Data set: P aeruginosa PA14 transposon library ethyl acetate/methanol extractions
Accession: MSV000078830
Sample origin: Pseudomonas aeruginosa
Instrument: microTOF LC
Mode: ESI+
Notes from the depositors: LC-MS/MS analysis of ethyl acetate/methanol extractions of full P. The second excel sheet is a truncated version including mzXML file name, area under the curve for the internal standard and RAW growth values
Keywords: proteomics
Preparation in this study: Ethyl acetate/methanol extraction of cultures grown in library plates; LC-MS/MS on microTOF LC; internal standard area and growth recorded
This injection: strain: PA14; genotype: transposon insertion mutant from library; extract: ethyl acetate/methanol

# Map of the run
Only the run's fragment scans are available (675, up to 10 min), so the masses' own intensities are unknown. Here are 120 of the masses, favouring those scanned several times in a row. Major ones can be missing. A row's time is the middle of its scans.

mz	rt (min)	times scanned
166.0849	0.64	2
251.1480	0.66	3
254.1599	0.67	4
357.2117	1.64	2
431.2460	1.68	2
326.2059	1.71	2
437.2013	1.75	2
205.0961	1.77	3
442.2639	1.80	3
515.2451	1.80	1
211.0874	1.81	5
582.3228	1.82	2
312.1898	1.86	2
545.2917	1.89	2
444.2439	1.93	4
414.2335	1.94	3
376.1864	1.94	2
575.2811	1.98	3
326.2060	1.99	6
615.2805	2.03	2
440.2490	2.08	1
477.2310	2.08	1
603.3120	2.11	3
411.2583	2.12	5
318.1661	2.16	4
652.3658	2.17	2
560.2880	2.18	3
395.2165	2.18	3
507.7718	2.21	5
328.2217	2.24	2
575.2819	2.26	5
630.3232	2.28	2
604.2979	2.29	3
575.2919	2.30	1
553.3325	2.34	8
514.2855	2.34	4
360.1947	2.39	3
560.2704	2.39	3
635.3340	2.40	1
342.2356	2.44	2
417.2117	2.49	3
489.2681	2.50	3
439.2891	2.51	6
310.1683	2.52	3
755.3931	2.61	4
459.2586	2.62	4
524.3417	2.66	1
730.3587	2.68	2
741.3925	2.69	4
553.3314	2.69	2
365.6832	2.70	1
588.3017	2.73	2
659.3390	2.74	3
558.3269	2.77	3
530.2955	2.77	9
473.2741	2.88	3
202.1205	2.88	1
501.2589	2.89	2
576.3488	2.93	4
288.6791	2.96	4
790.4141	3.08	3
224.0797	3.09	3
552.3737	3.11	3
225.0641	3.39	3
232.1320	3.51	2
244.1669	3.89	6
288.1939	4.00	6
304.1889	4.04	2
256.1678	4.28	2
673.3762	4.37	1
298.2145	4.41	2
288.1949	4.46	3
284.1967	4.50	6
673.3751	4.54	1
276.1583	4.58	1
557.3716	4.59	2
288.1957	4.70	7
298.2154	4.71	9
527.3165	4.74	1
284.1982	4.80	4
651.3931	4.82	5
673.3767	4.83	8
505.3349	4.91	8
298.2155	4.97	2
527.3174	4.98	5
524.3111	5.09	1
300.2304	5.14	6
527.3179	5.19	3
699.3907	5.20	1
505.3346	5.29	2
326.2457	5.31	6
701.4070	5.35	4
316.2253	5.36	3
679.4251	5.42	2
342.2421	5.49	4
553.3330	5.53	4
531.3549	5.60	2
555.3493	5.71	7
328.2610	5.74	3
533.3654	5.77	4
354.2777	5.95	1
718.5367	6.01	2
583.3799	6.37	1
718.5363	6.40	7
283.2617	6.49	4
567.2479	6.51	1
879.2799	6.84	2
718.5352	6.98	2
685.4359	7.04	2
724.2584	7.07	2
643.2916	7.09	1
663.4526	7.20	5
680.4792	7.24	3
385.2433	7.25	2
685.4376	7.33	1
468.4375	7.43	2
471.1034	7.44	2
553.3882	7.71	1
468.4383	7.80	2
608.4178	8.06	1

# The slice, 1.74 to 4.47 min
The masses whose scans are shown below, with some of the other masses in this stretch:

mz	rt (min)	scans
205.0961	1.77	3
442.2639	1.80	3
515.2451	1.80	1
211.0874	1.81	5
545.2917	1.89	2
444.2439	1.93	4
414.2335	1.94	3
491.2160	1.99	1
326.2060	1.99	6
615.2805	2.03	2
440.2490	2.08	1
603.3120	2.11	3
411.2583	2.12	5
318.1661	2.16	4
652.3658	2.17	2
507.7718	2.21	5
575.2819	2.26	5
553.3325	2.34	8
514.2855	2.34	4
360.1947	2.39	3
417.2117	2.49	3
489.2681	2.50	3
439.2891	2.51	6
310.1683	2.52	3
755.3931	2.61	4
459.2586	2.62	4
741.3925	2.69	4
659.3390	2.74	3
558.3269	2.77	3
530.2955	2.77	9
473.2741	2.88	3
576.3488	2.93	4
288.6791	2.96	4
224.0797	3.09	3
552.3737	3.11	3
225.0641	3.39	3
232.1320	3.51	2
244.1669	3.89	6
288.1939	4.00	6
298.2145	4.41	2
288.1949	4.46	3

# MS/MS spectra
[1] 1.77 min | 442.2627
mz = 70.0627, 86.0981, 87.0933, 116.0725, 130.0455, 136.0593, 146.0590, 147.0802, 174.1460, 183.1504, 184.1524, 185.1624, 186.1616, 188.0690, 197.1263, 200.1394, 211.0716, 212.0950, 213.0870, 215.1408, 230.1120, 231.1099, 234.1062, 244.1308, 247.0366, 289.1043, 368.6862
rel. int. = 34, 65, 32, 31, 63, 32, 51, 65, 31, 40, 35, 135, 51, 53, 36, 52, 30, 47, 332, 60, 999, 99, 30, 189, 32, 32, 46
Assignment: Likely formula C20H35N5O6 ([M+H]+, ion C20H36N5O6+). Estimated probability 0.94.
Candidates for C20H35N5O6 [M+H]+, with the chance of each:
- CCC(C)C(N)C(=O)NC(C(=O)N1CCCC1C(=O)NC(CC(N)=O)C(=O)O)C(C)C (in silico), p=0.09
- CC(C)CC(N)C(=O)NC(C(=O)N1CCCC1C(=O)NC(CC(N)=O)C(=O)O)C(C)C (in silico), p=0.06
- none of these, p=0.85
Annotated peaks:
- m/z 244.1308 C10H18N3O4+
- m/z 231.1099 C8H15N4O4+
- m/z 213.0870 C9H13N2O4+
- m/z 200.1394 C9H18N3O2+
- m/z 147.0802 C10H11O+
- m/z 146.0590 C9H8NO+
- m/z 86.0981 C5H12N+

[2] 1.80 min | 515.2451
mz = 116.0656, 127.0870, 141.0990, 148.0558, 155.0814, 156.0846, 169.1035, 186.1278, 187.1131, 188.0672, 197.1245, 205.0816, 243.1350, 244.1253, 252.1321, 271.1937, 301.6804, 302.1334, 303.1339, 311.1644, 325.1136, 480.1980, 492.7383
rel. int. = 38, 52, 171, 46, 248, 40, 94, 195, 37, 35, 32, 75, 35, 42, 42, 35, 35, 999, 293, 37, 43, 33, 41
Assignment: Likely formula C21H34N6O9 ([M+H]+, ion C21H35N6O9+). Estimated probability 0.94. Likely class: Carboxylic acids and derivatives.
Candidates for C21H34N6O9 [M+H]+, with the chance of each:
- CC(C)C(NC(=O)C(N)CC(N)=O)C(=O)N1CCCC1C(=O)NCC(=O)NC(CCC(=O)O)C(=O)O (in silico), p=0.21
- none of these, p=0.79
Annotated peaks:
- m/z 244.1253 C5H18N5O6+
- m/z 186.1278 C13H16N+
- m/z 155.0814 C7H11N2O2+
- m/z 127.0870 C6H11N2O+

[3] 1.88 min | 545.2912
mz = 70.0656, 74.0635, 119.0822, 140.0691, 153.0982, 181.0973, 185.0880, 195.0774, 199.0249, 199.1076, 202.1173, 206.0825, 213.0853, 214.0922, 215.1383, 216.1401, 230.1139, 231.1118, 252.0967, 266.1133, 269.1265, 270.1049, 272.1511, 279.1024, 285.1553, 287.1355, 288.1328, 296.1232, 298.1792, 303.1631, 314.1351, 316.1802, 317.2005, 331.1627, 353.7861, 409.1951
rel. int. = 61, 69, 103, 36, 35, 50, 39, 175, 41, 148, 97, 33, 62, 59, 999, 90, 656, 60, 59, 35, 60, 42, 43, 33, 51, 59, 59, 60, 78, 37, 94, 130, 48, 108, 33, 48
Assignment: Likely formula C23H40N6O9 ([M+H]+, ion C23H41N6O9+). Estimated probability 0.95. Likely class: Carboxylic acids and derivatives.
Candidates for C23H40N6O9 [M+H]+, with the chance of each:
- CC(C)C(NC(=O)C1CCCN1C(=O)C(NC(=O)C(CCC(N)=O)NC(=O)C(N)C(C)O)C(C)O)C(=O)O (in silico), p=0.22
- none of these, p=0.78
Annotated peaks:
- m/z 331.1627 C13H23N4O6+
- m/z 316.1802 C9H26N5O7+
- m/z 314.1351 C13H20N3O6+
- m/z 231.1118 C13H15N2O2+
- m/z 230.1139 C9H16N3O4+
- m/z 215.1383 C10H19N2O3+
- m/z 202.1173 C8H16N3O3+
- m/z 199.1076 C9H15N2O3+
- m/z 195.0774 C9H11N2O3+
- m/z 181.0973 C9H13N2O2+
- m/z 119.0822 C4H11N2O2+
- m/z 70.0656 C4H8N+

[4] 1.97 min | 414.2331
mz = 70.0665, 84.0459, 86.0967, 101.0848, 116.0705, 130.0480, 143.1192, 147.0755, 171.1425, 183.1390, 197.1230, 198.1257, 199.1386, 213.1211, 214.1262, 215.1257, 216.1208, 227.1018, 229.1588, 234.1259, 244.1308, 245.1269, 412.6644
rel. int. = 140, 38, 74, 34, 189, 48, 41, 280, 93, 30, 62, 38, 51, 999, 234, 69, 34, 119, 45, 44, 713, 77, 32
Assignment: Likely formula C18H31N5O6 ([M+H]+, ion C18H32N5O6+). Estimated probability 0.96. Likely class: Polypeptides.
Candidates for C18H31N5O6 [M+H]+, with the chance of each:
- CCC(C)C(NC(=O)CN)C(=O)N1CCCC1C(=O)NC(CCC(N)=O)C(=O)O (in silico), p=0.08
- CC(C)CC(NC(=O)CN)C(=O)N1CCCC1C(=O)NC(CCC(N)=O)C(=O)O (in silico), p=0.05
- none of these, p=0.87
Annotated peaks:
- m/z 245.1269 C9H17N4O4+
- m/z 227.1018 C10H15N2O4+
- m/z 197.1230 C5H17N4O4+
- m/z 147.0755 C5H11N2O3+
- m/z 143.1192 C7H15N2O+
- m/z 116.0705 C5H10NO2+
- m/z 86.0967 C5H12N+
- m/z 70.0665 C4H8N+

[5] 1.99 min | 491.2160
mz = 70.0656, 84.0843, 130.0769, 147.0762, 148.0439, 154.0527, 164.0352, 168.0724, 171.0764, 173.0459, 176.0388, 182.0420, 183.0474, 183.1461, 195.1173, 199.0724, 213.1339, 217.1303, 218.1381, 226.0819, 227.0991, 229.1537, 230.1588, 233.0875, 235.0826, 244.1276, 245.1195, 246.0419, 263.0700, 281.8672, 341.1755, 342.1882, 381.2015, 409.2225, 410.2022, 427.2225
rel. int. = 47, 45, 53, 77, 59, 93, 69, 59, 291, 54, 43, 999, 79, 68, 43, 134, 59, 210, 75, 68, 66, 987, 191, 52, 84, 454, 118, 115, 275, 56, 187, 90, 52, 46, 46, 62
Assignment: Likely formula C20H34N4O8S ([M+H]+, ion C20H35N4O8S+). Estimated probability 0.95. Likely class: Polypeptides.
Annotated peaks:
- m/z 244.1276 C10H18N3O4+
- m/z 229.1537 C11H21N2O3+
- m/z 227.0991 C5H15N4O6+
- m/z 226.0819 C9H12N3O4+
- m/z 218.1381 C10H20NO4+
- m/z 217.1303 C8H17N4O3+
- m/z 213.1339 C9H17N4O2+
- m/z 176.0388 C6H10NO3S+
- m/z 171.0764 C7H11N2O3+
- m/z 164.0352 C8H6NO3+
- m/z 154.0527 C4H12NO3S+
- m/z 148.0439 C5H10NO2S+
- m/z 147.0762 C5H11N2O3+
- m/z 70.0656 C4H8N+

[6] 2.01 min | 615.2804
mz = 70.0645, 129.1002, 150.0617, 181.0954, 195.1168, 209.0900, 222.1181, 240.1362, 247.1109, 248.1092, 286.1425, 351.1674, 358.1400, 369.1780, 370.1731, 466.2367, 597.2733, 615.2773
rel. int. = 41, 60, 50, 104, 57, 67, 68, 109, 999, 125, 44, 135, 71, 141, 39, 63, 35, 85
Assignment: Likely formula C26H42N6O9S ([M+H]+, ion C26H43N6O9S+). Estimated probability 0.91. Likely class: Polypeptides.
Candidates for C26H42N6O9S [M+H]+, with the chance of each:
- CSCCC(NC(=O)C1CCCN1C(=O)C(CCC(=O)O)NC(=O)C(CCCCN)NC(=O)C1CCC(=O)N1)C(=O)O (in silico), p=0.23
- none of these, p=0.77
Annotated peaks:
- m/z 615.2773 precursor
- m/z 70.0645 C4H8N+

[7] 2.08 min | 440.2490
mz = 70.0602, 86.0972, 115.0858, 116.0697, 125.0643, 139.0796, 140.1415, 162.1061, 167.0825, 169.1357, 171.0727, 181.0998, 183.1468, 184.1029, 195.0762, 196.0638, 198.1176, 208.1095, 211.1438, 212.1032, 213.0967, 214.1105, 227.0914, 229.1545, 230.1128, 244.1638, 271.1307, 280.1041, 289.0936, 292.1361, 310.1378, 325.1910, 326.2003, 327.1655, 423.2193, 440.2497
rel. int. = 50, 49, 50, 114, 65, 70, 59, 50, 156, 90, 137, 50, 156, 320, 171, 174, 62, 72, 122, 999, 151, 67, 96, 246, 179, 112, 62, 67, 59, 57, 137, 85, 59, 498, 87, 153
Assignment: Likely formula C20H33N5O6 ([M+H]+, ion C20H34N5O6+). Estimated probability 0.93.
Candidates for C20H33N5O6 [M+H]+, with the chance of each:
- CC(C)CC(N)C(=O)N1CCCC1C(=O)NC(CC(N)=O)C(=O)N1CCCC1C(=O)O (in silico), p=0.06
- CCC(C)C(N)C(=O)N1CCCC1C(=O)NC(CC(N)=O)C(=O)N1CCCC1C(=O)O (in silico), p=0.04
- none of these, p=0.90
Annotated peaks:
- m/z 440.2497 precursor
- m/z 423.2193 C20H31N4O6+
- m/z 327.1655 C14H23N4O5+
- m/z 310.1378 C14H20N3O5+
- m/z 280.1041 C11H14N5O4+
- m/z 244.1638 C11H22N3O3+
- m/z 230.1128 C9H16N3O4+
- m/z 229.1545 C11H21N2O3+
- m/z 213.0967 C8H13N4O3+
- m/z 212.1032 C9H14N3O3+
- m/z 211.1438 C11H19N2O2+
- m/z 195.0762 C9H11N2O3+
- m/z 181.0998 C14H13+
- m/z 167.0825 C8H11N2O2+
- m/z 140.1415 C9H18N+
- m/z 116.0697 C5H10NO2+
- m/z 115.0858 C5H11N2O+
- m/z 86.0972 C5H12N+

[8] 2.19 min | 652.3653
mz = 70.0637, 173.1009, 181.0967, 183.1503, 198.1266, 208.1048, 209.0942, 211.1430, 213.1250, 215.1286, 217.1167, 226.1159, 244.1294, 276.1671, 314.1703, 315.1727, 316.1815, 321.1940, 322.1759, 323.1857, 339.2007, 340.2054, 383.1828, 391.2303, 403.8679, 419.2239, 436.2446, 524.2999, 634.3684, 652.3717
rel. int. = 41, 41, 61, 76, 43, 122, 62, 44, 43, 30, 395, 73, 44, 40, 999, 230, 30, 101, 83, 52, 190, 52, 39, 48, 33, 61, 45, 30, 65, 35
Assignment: Likely formula C30H49N7O9 ([M+H]+, ion C30H50N7O9+). Estimated probability 0.95. Likely class: Polypeptides.
Candidates for C30H49N7O9 [M+H]+, with the chance of each:
- CC(C)CC(NC(=O)C1CCCN1C(=O)C(N)CCC(N)=O)C(=O)N1CCCC1C(=O)N1CCCC1C(=O)NC(C(=O)O)C(C)O (in silico), p=0.08
- CCC(C)C(NC(=O)C1CCCN1C(=O)C(N)CCC(N)=O)C(=O)N1CCCC1C(=O)N1CCCC1C(=O)NC(C(=O)O)C(C)O (in silico), p=0.04
- none of these, p=0.88
Annotated peaks:
- m/z 652.3717 precursor
- m/z 211.1430 C11H19N2O2+
- m/z 208.1048 C5H14N5O4+
- m/z 198.1266 C14H16N+
- m/z 183.1503 C10H19N2O+
- m/z 181.0967 C9H13N2O2+
- m/z 70.0637 C4H8N+

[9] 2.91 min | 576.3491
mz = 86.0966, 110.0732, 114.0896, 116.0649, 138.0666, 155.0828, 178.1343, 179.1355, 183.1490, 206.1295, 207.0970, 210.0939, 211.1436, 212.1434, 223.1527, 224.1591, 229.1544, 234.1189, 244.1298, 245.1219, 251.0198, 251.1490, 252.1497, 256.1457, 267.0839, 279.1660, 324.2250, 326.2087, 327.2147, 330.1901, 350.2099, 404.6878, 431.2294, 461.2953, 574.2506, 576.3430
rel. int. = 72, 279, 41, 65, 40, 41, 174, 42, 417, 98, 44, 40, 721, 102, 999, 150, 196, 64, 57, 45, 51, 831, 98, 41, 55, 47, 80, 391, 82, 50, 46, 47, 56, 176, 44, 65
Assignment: Likely formula C28H45N7O6 ([M+H]+, ion C28H46N7O6+). Estimated probability 0.97. Likely class: Polypeptides.
Candidates for C28H45N7O6 [M+H]+, with the chance of each:
- CC(C)CC(NC(=O)C1CCCN1C(=O)C(CC(C)C)NC(=O)C(N)Cc1cnc[nH]1)C(=O)N1CCCC1C(=O)O, p=0.13
- CCC(C)C(NC(=O)C1CCCN1C(=O)C(NC(=O)C(N)Cc1cnc[nH]1)C(C)CC)C(=O)N1CCCC1C(=O)O (in silico), p=0.04
- CCC(C)C(NC(=O)C(N)Cc1cnc[nH]1)C(=O)N1CCCC1C(=O)NC(CC(C)C)C(=O)N1CCCC1C(=O)O (in silico), p=0.03
- none of these, p=0.80
Annotated peaks:
- m/z 279.1660 C10H23N4O5+
- m/z 256.1457 C15H18N3O+
- m/z 234.1189 C7H16N5O4+
- m/z 229.1544 C11H21N2O3+
- m/z 212.1434 C15H18N+
- m/z 211.1436 C11H19N2O2+
- m/z 206.1295 C11H16N3O+
- m/z 183.1490 C10H19N2O+
- m/z 178.1343 C10H16N3+
- m/z 155.0828 C7H11N2O2+
- m/z 86.0966 C5H12N+

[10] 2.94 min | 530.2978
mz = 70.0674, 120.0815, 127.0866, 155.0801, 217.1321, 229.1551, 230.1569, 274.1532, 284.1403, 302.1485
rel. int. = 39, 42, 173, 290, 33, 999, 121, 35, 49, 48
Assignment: Likely formula C27H39N5O6 ([M+H]+, ion C27H40N5O6+). Estimated probability 1.00. Likely class: Polypeptides.
Candidates for C27H39N5O6 [M+H]+, with the chance of each:
- CCC(C)C(NC(=O)C1CCCN1C(=O)C(Cc1ccccc1)NC(=O)C1CCCN1C(=O)CN)C(=O)O, p=0.49
- CC(C)CC(NC(=O)C1CCCN1C(=O)C(Cc1ccccc1)NC(=O)C1CCCN1C(=O)CN)C(=O)O, p=0.21
- none of these, p=0.30
Annotated peaks:
- m/z 229.1551 C11H21N2O3+
- m/z 127.0866 C6H11N2O+
- m/z 120.0815 C8H10N+

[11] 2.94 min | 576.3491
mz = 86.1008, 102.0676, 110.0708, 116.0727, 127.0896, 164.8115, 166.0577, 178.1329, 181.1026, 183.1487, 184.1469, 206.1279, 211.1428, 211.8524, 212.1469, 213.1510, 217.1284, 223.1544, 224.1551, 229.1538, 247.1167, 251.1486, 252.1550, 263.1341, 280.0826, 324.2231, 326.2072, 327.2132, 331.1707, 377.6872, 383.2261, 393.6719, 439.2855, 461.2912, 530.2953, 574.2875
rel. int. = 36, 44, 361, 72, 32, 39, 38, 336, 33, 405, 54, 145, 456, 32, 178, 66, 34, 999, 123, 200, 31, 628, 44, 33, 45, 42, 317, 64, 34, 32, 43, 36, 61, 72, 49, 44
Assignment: Likely formula C28H45N7O6 ([M+H]+, ion C28H46N7O6+). Estimated probability 0.95. Likely class: Polypeptides.
Annotated peaks:
- m/z 530.2953 C27H40N5O6+
- m/z 439.2855 C24H35N6O2+
- m/z 324.2231 C12H30N5O5+
- m/z 229.1538 C11H21N2O3+
- m/z 211.1428 C11H19N2O2+
- m/z 206.1279 C11H16N3O+
- m/z 183.1487 C10H19N2O+
- m/z 178.1329 C10H16N3+
- m/z 110.0708 C5H8N3+

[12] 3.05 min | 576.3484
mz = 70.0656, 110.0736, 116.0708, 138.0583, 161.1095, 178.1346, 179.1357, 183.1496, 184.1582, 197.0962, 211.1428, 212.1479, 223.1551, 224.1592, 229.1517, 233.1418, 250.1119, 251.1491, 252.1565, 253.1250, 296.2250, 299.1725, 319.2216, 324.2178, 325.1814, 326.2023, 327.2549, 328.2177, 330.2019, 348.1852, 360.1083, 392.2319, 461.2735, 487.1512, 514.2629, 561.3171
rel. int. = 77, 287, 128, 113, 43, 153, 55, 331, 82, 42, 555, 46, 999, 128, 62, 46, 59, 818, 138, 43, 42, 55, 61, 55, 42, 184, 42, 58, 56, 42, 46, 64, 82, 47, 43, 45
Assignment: Likely formula C28H45N7O6 ([M+H]+, ion C28H46N7O6+). Estimated probability 0.95. Likely class: Polypeptides.
Candidates for C28H45N7O6 [M+H]+, with the chance of each:
- CC(C)CC(NC(=O)C1CCCN1C(=O)C(CC(C)C)NC(=O)C(N)Cc1cnc[nH]1)C(=O)N1CCCC1C(=O)O, p=0.13
- CCC(C)C(NC(=O)C1CCCN1C(=O)C(NC(=O)C(N)Cc1cnc[nH]1)C(C)CC)C(=O)N1CCCC1C(=O)O (in silico), p=0.04
- CCC(C)C(NC(=O)C(N)Cc1cnc[nH]1)C(=O)N1CCCC1C(=O)NC(CC(C)C)C(=O)N1CCCC1C(=O)O (in silico), p=0.03
- none of these, p=0.80
Annotated peaks:
- m/z 461.2735 C24H37N4O5+
- m/z 392.2319 C19H30N5O4+
- m/z 348.1852 C13H26N5O6+
- m/z 328.2177 C11H30N5O6+
- m/z 326.2023 C11H28N5O6+
- m/z 250.1119 C7H16N5O5+
- m/z 233.1418 C12H17N4O+
- m/z 211.1428 C11H19N2O2+
- m/z 197.0962 C14H13O+
- m/z 183.1496 C10H19N2O+
- m/z 178.1346 C10H16N3+
- m/z 116.0708 C5H10NO2+
- m/z 70.0656 C4H8N+

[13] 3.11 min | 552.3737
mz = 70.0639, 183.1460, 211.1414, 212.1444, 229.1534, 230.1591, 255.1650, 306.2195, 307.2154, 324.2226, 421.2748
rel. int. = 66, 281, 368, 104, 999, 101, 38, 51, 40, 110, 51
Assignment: Likely formula C28H49N5O6 ([M+H]+, ion C28H50N5O6+). Estimated probability 0.93.
Candidates for C28H49N5O6 [M+H]+, with the chance of each:
- CC(C)CC(N)C(=O)N1CCCC1C(=O)NC(CC(C)C)C(=O)N1CCCC1C(=O)NC(CC(C)C)C(=O)O, p=0.33
- CCC(C)C(N)C(=O)N1CCCC1C(=O)NC(C(=O)N1CCCC1C(=O)NC(C(=O)O)C(C)CC)C(C)CC (in silico), p=0.10
- none of these, p=0.57
Annotated peaks:
- m/z 324.2226 C12H30N5O5+
- m/z 306.2195 C17H28N3O2+
- m/z 229.1534 C11H21N2O3+
- m/z 211.1414 C6H19N4O4+
- m/z 70.0639 C4H8N+

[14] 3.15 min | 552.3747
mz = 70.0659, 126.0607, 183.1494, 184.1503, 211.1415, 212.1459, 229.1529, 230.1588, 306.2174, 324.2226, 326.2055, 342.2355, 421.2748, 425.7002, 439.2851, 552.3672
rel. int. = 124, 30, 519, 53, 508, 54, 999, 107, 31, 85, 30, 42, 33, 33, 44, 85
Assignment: Likely formula C28H49N5O6 ([M+H]+, ion C28H50N5O6+). Estimated probability 0.94.
Candidates for C28H49N5O6 [M+H]+, with the chance of each:
- CC(C)CC(N)C(=O)N1CCCC1C(=O)NC(CC(C)C)C(=O)N1CCCC1C(=O)NC(CC(C)C)C(=O)O, p=0.33
- CCC(C)C(N)C(=O)N1CCCC1C(=O)NC(C(=O)N1CCCC1C(=O)NC(C(=O)O)C(C)CC)C(C)CC (in silico), p=0.10
- none of these, p=0.57
Annotated peaks:
- m/z 324.2226 C12H30N5O5+
- m/z 229.1529 C11H21N2O3+
- m/z 211.1415 C6H19N4O4+
- m/z 183.1494 C10H19N2O+
- m/z 70.0659 C4H8N+

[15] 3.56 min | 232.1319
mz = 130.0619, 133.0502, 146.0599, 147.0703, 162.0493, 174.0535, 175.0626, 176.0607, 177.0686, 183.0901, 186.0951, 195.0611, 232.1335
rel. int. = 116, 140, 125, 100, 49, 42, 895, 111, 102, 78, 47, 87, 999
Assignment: Likely formula C14H17NO2 ([M+H]+, ion C14H18NO2+). Estimated probability 0.92.
Annotated peaks:
- m/z 232.1335 precursor
- m/z 174.0535 C10H8NO2+
- m/z 146.0599 C9H8NO+

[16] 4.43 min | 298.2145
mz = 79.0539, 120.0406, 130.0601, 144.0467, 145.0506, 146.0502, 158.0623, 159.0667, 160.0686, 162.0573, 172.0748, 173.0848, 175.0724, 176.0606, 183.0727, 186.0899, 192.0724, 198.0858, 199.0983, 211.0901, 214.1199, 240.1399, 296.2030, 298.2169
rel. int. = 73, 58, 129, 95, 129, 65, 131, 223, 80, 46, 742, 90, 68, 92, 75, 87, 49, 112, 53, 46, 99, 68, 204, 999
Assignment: Likely formula C20H27NO ([M+H]+, ion C20H28NO+). Estimated probability 0.93. Likely class: Quinolines and derivatives.
Candidates for C20H27NO [M+H]+, with the chance of each:
- 2-[(Z)-undec-4-enyl]-1H-quinolin-4-one, CCCCCCC=CCCCc1cc(=O)c2ccccc2[nH]1, p=0.22
- none of these, p=0.78
Annotated peaks:
- m/z 298.2169 precursor
- m/z 240.1399 C16H18NO+
- m/z 186.0899 C12H12NO+
- m/z 172.0748 C11H10NO+
- m/z 79.0539 C6H7+

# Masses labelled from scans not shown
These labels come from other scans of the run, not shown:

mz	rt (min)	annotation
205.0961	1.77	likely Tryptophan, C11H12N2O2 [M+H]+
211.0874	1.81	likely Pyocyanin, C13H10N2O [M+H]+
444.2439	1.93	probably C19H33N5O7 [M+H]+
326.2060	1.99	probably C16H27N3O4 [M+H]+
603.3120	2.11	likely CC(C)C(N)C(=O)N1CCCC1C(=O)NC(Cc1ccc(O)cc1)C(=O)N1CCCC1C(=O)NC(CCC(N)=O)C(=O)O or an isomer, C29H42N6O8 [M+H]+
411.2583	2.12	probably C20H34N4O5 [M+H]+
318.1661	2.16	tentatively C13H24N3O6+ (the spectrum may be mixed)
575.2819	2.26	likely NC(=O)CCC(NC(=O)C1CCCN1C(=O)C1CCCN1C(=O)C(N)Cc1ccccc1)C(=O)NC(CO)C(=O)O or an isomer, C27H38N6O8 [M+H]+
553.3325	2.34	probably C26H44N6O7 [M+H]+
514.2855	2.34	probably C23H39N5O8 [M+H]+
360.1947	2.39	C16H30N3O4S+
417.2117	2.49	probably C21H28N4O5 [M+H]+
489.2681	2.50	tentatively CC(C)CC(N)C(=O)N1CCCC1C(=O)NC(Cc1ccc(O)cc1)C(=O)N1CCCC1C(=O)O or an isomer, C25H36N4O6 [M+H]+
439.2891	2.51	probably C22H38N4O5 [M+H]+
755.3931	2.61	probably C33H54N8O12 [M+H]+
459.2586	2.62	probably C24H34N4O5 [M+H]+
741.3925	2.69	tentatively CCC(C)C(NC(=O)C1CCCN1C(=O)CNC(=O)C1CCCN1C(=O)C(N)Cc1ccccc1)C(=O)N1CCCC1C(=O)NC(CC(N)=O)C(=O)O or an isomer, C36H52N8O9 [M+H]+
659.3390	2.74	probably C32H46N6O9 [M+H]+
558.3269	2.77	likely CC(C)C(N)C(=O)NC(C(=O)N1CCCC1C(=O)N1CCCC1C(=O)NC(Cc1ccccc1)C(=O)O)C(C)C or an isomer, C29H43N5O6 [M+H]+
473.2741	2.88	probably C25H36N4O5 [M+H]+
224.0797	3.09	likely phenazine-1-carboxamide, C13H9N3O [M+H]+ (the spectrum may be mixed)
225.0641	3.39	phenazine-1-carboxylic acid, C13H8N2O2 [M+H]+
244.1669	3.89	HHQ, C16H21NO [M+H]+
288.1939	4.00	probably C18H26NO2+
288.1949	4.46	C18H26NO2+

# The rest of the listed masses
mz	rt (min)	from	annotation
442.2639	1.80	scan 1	probably C20H35N5O6 [M+H]+
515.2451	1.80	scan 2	probably C21H34N6O9 [M+H]+
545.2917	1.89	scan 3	probably C23H40N6O9 [M+H]+
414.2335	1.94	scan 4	probably C18H31N5O6 [M+H]+
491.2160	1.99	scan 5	probably C20H34N4O8S [M+H]+
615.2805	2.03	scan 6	probably C26H42N6O9S [M+H]+
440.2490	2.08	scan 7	probably C20H33N5O6 [M+H]+
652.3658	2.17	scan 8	probably C30H49N7O9 [M+H]+
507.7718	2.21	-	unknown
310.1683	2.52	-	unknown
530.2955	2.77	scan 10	probably C27H39N5O6 [M+H]+
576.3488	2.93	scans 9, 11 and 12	probably C28H45N7O6 [M+H]+
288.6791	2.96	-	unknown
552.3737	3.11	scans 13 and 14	probably C28H49N5O6 [M+H]+
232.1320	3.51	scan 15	probably C14H17NO2 [M+H]+
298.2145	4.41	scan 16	probably C20H27NO [M+H]+